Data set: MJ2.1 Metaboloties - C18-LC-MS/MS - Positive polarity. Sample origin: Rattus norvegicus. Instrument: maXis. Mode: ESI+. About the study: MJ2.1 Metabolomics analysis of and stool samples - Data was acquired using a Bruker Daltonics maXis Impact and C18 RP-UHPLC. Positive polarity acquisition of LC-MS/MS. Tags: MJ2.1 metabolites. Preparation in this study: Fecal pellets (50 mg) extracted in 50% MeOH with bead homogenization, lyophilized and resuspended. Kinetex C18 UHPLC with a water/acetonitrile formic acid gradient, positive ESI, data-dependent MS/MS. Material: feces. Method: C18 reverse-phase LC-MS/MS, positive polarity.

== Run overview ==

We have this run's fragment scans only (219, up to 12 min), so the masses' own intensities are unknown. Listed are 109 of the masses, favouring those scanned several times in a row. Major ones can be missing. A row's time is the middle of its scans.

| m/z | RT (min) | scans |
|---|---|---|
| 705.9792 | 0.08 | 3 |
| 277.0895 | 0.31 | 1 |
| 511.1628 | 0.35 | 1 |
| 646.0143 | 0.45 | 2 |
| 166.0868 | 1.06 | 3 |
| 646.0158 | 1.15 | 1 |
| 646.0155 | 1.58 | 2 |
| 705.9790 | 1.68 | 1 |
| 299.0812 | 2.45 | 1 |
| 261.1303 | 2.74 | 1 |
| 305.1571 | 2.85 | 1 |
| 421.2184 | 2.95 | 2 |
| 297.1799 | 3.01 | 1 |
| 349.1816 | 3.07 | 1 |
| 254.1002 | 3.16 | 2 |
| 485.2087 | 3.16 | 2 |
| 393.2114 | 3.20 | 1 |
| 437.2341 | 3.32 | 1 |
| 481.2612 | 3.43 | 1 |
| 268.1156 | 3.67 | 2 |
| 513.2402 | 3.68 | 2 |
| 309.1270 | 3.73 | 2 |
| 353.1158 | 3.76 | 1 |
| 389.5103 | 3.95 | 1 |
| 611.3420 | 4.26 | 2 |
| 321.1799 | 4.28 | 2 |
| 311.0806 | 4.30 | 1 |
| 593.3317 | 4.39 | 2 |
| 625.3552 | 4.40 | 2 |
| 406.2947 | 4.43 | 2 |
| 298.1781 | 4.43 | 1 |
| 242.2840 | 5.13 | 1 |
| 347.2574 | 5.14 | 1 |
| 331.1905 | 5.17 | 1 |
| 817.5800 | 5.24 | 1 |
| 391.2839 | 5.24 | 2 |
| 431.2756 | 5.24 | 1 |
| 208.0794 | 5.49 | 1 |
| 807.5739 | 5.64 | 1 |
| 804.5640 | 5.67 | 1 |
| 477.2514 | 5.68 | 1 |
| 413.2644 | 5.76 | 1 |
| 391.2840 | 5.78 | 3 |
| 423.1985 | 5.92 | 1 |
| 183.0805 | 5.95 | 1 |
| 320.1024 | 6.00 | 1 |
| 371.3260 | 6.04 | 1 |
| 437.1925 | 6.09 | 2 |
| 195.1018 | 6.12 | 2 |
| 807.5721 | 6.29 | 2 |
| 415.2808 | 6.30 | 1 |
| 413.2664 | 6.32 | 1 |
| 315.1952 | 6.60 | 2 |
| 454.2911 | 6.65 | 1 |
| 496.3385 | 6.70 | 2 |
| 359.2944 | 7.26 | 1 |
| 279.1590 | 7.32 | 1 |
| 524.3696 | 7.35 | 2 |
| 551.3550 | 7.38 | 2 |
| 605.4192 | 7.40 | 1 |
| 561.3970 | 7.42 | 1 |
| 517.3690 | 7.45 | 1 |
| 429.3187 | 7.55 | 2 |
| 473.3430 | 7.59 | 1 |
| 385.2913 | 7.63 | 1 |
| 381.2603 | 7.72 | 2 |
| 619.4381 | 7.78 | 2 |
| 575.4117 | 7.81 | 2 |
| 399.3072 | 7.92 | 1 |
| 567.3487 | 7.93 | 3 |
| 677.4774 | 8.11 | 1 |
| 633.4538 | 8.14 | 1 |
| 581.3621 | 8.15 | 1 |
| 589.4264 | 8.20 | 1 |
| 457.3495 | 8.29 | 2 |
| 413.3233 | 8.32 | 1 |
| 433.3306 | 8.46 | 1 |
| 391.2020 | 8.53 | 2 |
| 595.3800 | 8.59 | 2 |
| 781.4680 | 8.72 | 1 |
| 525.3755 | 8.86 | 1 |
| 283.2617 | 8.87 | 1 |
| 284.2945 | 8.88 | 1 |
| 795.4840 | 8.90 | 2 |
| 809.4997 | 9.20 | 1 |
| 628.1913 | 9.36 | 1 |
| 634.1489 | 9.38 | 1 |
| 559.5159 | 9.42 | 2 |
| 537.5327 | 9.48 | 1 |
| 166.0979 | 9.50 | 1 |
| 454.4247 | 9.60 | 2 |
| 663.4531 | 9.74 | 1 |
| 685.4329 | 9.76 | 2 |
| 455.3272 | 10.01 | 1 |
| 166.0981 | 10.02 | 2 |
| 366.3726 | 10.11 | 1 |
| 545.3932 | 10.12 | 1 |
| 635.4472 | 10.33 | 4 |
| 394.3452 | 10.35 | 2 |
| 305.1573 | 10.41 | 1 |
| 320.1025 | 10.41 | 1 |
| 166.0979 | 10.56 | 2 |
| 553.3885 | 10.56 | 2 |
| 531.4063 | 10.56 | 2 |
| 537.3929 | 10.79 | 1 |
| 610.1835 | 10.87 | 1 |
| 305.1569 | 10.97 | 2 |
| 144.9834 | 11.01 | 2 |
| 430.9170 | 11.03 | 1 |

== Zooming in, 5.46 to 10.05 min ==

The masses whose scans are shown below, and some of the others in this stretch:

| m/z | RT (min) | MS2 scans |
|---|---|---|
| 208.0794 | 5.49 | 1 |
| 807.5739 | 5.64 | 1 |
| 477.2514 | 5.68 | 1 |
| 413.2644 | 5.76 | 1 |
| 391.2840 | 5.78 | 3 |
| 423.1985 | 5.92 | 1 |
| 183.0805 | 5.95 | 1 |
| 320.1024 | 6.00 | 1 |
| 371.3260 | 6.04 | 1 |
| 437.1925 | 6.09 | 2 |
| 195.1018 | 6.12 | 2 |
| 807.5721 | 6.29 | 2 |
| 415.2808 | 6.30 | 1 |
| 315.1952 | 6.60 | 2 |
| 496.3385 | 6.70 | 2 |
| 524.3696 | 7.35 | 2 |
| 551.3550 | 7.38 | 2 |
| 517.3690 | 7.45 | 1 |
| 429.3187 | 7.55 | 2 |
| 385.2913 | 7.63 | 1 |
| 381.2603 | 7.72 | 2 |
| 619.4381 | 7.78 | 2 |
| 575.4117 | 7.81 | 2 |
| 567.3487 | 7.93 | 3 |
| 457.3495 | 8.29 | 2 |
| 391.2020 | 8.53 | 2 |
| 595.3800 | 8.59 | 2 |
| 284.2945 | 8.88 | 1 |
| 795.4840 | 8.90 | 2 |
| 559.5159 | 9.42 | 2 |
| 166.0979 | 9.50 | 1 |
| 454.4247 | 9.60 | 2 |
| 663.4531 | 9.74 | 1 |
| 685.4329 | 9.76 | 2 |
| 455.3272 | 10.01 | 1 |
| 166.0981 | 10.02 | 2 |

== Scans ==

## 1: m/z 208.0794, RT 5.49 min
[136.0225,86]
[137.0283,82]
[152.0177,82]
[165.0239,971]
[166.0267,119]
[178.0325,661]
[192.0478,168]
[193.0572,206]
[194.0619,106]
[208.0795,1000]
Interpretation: Ion C11H14NOS+, likely [M+H]+ of C11H13NOS; structure open. This scan alone may not settle the call. Estimated probability 0.75.
Fragment ions: m/z 208.0795 C11H14NOS+ (precursor); m/z 192.0478 C10H10NOS+ loss of CH4; m/z 178.0325 C9H8NOS+ loss of C2H6; m/z 165.0239 C8H7NOS+•; m/z 136.0225 C7H6NS+ loss of C4H8O

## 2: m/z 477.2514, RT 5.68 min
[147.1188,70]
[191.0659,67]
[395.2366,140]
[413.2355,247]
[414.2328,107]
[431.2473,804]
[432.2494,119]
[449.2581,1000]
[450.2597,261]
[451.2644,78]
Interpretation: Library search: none. No formula scored well. Neutral losses: CO to 449.2581, CH2O2 to 431.2473, CH2O2 + H2O to 413.2355.

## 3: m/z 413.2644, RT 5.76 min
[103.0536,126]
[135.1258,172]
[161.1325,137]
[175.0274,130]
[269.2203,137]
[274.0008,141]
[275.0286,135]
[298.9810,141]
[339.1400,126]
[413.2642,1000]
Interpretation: Tentative composition C24H38NaO4+. This scan alone may not settle the call. Some main peaks are unassigned, so the spectrum may be mixed.

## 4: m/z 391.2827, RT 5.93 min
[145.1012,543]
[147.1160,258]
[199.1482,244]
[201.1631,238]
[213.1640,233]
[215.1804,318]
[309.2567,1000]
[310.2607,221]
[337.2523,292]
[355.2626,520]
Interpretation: [M+H]+ of 12-Ketolithocholic acid (C24H38O4); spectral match. CC(CCC(=O)O)C1CCC2C3CCC4CC(O)CCC4(C)C3CC(=O)C12C. Class: Lipids and lipid-like molecules > Steroids and steroid derivatives.
Fragment ions: m/z 355.2626 C24H35O2+ loss of 2 H2O; m/z 337.2523 C24H33O+ loss of 3 H2O; m/z 309.2567 C23H33+; m/z 215.1804 C16H23+; m/z 213.1640 C16H21+; m/z 201.1631 C15H21+; m/z 199.1482 C15H19+; m/z 147.1160 C11H15+; m/z 145.1012 C11H13+

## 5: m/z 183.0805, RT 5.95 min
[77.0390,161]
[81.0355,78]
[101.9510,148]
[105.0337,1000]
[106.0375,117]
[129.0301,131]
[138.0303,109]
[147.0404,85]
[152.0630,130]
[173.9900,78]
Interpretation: Tentatively Benzophenone, O=C(c1ccccc1)c1ccccc1 (C13H10O, [M+H]+). Estimated probability 0.58.
Fragment ions: m/z 152.0630 C12H8+•; m/z 105.0337 C7H5O+ loss of C6H6; m/z 77.0390 C6H5+
Structure candidates for C13H10O [M+H]+, most likely first: 58% Benzophenone, O=C(c1ccccc1)c1ccccc1; 7% Carlina oxide, C(#Cc1ccco1)Cc1ccccc1; 5% 2-(3-phenylpropa-1,2-dienyl)furan, C(=Cc1ccccc1)=Cc1ccco1; 30% something else

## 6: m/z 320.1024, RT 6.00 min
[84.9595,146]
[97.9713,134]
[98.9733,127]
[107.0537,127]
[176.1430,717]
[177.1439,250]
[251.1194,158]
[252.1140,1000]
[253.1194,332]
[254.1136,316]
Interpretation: Tentative composition C15H20ClNNaO3+.

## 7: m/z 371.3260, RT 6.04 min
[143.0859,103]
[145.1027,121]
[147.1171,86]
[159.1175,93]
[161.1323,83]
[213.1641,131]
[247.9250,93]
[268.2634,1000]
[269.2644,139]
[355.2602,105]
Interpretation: Tentative composition C21H43N2O3+. Estimated probability 0.78.
Fragment ions: m/z 268.2634 C17H34NO+; m/z 161.1323 C12H17+; m/z 159.1175 C12H15+; m/z 147.1171 C11H15+; m/z 143.0859 C11H11+

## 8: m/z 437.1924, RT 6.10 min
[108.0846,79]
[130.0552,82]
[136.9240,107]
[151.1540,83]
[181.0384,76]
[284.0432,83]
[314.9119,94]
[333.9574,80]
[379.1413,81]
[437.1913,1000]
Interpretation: Tentative composition C24H30NaO6+. Another ion of the same compound would help confirm this.

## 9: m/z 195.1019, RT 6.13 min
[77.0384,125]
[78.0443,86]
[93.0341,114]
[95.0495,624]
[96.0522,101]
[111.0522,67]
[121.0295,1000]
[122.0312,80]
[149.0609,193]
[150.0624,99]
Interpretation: Ion C11H15O3+, likely [M+H]+ of C11H14O3; structure open.

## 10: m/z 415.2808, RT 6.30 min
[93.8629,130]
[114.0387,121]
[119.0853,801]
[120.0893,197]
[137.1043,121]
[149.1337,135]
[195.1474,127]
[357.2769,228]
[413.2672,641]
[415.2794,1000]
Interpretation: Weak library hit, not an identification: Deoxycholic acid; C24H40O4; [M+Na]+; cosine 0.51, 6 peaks. No formula scored well. Small ions: 119.0853 C9H11+.

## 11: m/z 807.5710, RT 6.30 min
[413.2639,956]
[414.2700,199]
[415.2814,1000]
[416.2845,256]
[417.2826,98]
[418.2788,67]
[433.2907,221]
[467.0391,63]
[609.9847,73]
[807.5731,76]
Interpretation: Tentative composition C48H80NaO8+.

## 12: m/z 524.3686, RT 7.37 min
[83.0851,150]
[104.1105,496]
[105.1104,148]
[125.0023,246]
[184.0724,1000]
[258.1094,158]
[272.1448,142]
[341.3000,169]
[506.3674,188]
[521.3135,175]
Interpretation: Tentative composition C26H55NO7P+.

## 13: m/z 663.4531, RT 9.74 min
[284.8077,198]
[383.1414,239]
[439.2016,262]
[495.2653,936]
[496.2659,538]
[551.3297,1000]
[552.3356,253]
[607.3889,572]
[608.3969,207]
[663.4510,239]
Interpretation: [M+H]+ of C42H63O4P; probably Tris(2,4-di-tert-butylphenyl)phosphate, CC(C)(C)c1ccc(OP(=O)(Oc2ccc(C(C)(C)C)cc2C(C)(C)C)Oc2ccc(C(C)(C)C)cc2C(C)(C)C)c(C(C)(C)C)c1 or a near isomer.

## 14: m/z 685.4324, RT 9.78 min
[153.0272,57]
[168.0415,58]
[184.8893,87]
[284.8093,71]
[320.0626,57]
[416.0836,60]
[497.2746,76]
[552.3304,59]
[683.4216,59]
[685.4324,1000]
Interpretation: Appears at about the same time as scan 13, and the two masses fit one molecule, C42H63O4P, as [M+H]+ there and [M+Na]+ here. That would make the ion C42H63NaO4P+.

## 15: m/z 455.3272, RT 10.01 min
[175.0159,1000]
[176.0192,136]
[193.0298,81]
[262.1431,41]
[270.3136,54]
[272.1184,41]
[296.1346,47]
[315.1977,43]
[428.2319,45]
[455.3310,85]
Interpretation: Tentative composition C26H48O4P+. Estimated probability 0.51.
Fragment ions: m/z 455.3310 C26H48O4P+ (precursor); m/z 175.0159 C6H8O4P+
Structure candidates for C26H47O4P [M+H]+, most likely first: 13% bis(8-methylnonyl) phenyl phosphate, CC(C)CCCCCCCOP(=O)(OCCCCCCCC(C)C)Oc1ccccc1; 10% didecyl phenyl phosphate, CCCCCCCCCCOP(=O)(OCCCCCCCCCC)Oc1ccccc1; 3% icosyl phenyl hydrogen phosphate, CCCCCCCCCCCCCCCCCCCCOP(=O)(O)Oc1ccccc1; 74% something else

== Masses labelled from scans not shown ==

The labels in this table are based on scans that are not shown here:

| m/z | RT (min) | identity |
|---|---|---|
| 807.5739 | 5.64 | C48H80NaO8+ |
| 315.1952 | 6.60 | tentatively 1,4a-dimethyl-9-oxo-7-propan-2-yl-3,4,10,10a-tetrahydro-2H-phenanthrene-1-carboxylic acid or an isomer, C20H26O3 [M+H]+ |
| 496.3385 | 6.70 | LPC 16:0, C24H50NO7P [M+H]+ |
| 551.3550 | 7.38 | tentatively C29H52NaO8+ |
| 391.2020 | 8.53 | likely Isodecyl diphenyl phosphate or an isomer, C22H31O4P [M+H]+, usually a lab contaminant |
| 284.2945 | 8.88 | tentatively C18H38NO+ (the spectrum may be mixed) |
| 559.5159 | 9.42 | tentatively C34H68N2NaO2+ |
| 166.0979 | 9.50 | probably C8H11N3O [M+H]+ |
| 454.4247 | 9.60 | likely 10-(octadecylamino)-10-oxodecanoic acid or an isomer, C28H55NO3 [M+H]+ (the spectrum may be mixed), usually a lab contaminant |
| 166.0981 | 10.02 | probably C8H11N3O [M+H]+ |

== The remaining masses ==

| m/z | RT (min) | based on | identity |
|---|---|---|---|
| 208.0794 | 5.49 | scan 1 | probably C11H13NOS [M+H]+ |
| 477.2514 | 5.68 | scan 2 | no label |
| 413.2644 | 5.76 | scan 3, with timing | probably [M+Na]+ of the molecule that gives 391.2840 (putatively 12-Ketolithocholic acid) |
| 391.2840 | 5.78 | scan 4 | putatively 12-Ketolithocholic acid, C24H38O4 [M+H]+ |
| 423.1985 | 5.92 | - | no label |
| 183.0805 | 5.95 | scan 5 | tentatively Benzophenone, C13H10O [M+H]+, usually a lab contaminant |
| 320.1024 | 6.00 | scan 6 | tentatively C15H20ClNNaO3+ |
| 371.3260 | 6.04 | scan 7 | tentatively C21H43N2O3+ |
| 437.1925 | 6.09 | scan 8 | tentatively C24H30NaO6+ |
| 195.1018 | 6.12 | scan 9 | probably C11H14O3 [M+H]+ |
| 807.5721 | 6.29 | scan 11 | tentatively C48H80NaO8+ |
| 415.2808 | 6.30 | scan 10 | no label |
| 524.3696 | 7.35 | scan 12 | tentatively C26H55NO7P+ |
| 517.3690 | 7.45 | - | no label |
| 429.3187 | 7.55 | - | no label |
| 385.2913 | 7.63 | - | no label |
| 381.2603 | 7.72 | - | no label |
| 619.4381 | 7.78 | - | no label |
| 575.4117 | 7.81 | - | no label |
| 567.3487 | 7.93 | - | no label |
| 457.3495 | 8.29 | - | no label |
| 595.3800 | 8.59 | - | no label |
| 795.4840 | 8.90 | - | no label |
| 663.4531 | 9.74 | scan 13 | likely Tris(2,4-di-tert-butylphenyl)phosphate or an isomer, C42H63O4P [M+H]+, usually a lab contaminant |
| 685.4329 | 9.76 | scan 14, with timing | probably [M+Na]+ of the molecule that gives 663.4531 (likely Tris(2,4-di-tert-butylphenyl)phosphate or an isomer), usually a lab contaminant |
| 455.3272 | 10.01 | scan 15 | tentatively C26H48O4P+ |

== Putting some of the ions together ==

- At 5.78 min, 2 masses probably come from one molecule, putatively 12-Ketolithocholic acid (C24H38O4): 391.2840 [M+H]+ and 413.2644 [M+Na]+.
- At 9.74 min, 2 masses probably come from one molecule, likely Tris(2,4-di-tert-butylphenyl)phosphate or an isomer (C42H63O4P), usually a lab contaminant: 663.4531 [M+H]+ and 685.4329 [M+Na]+.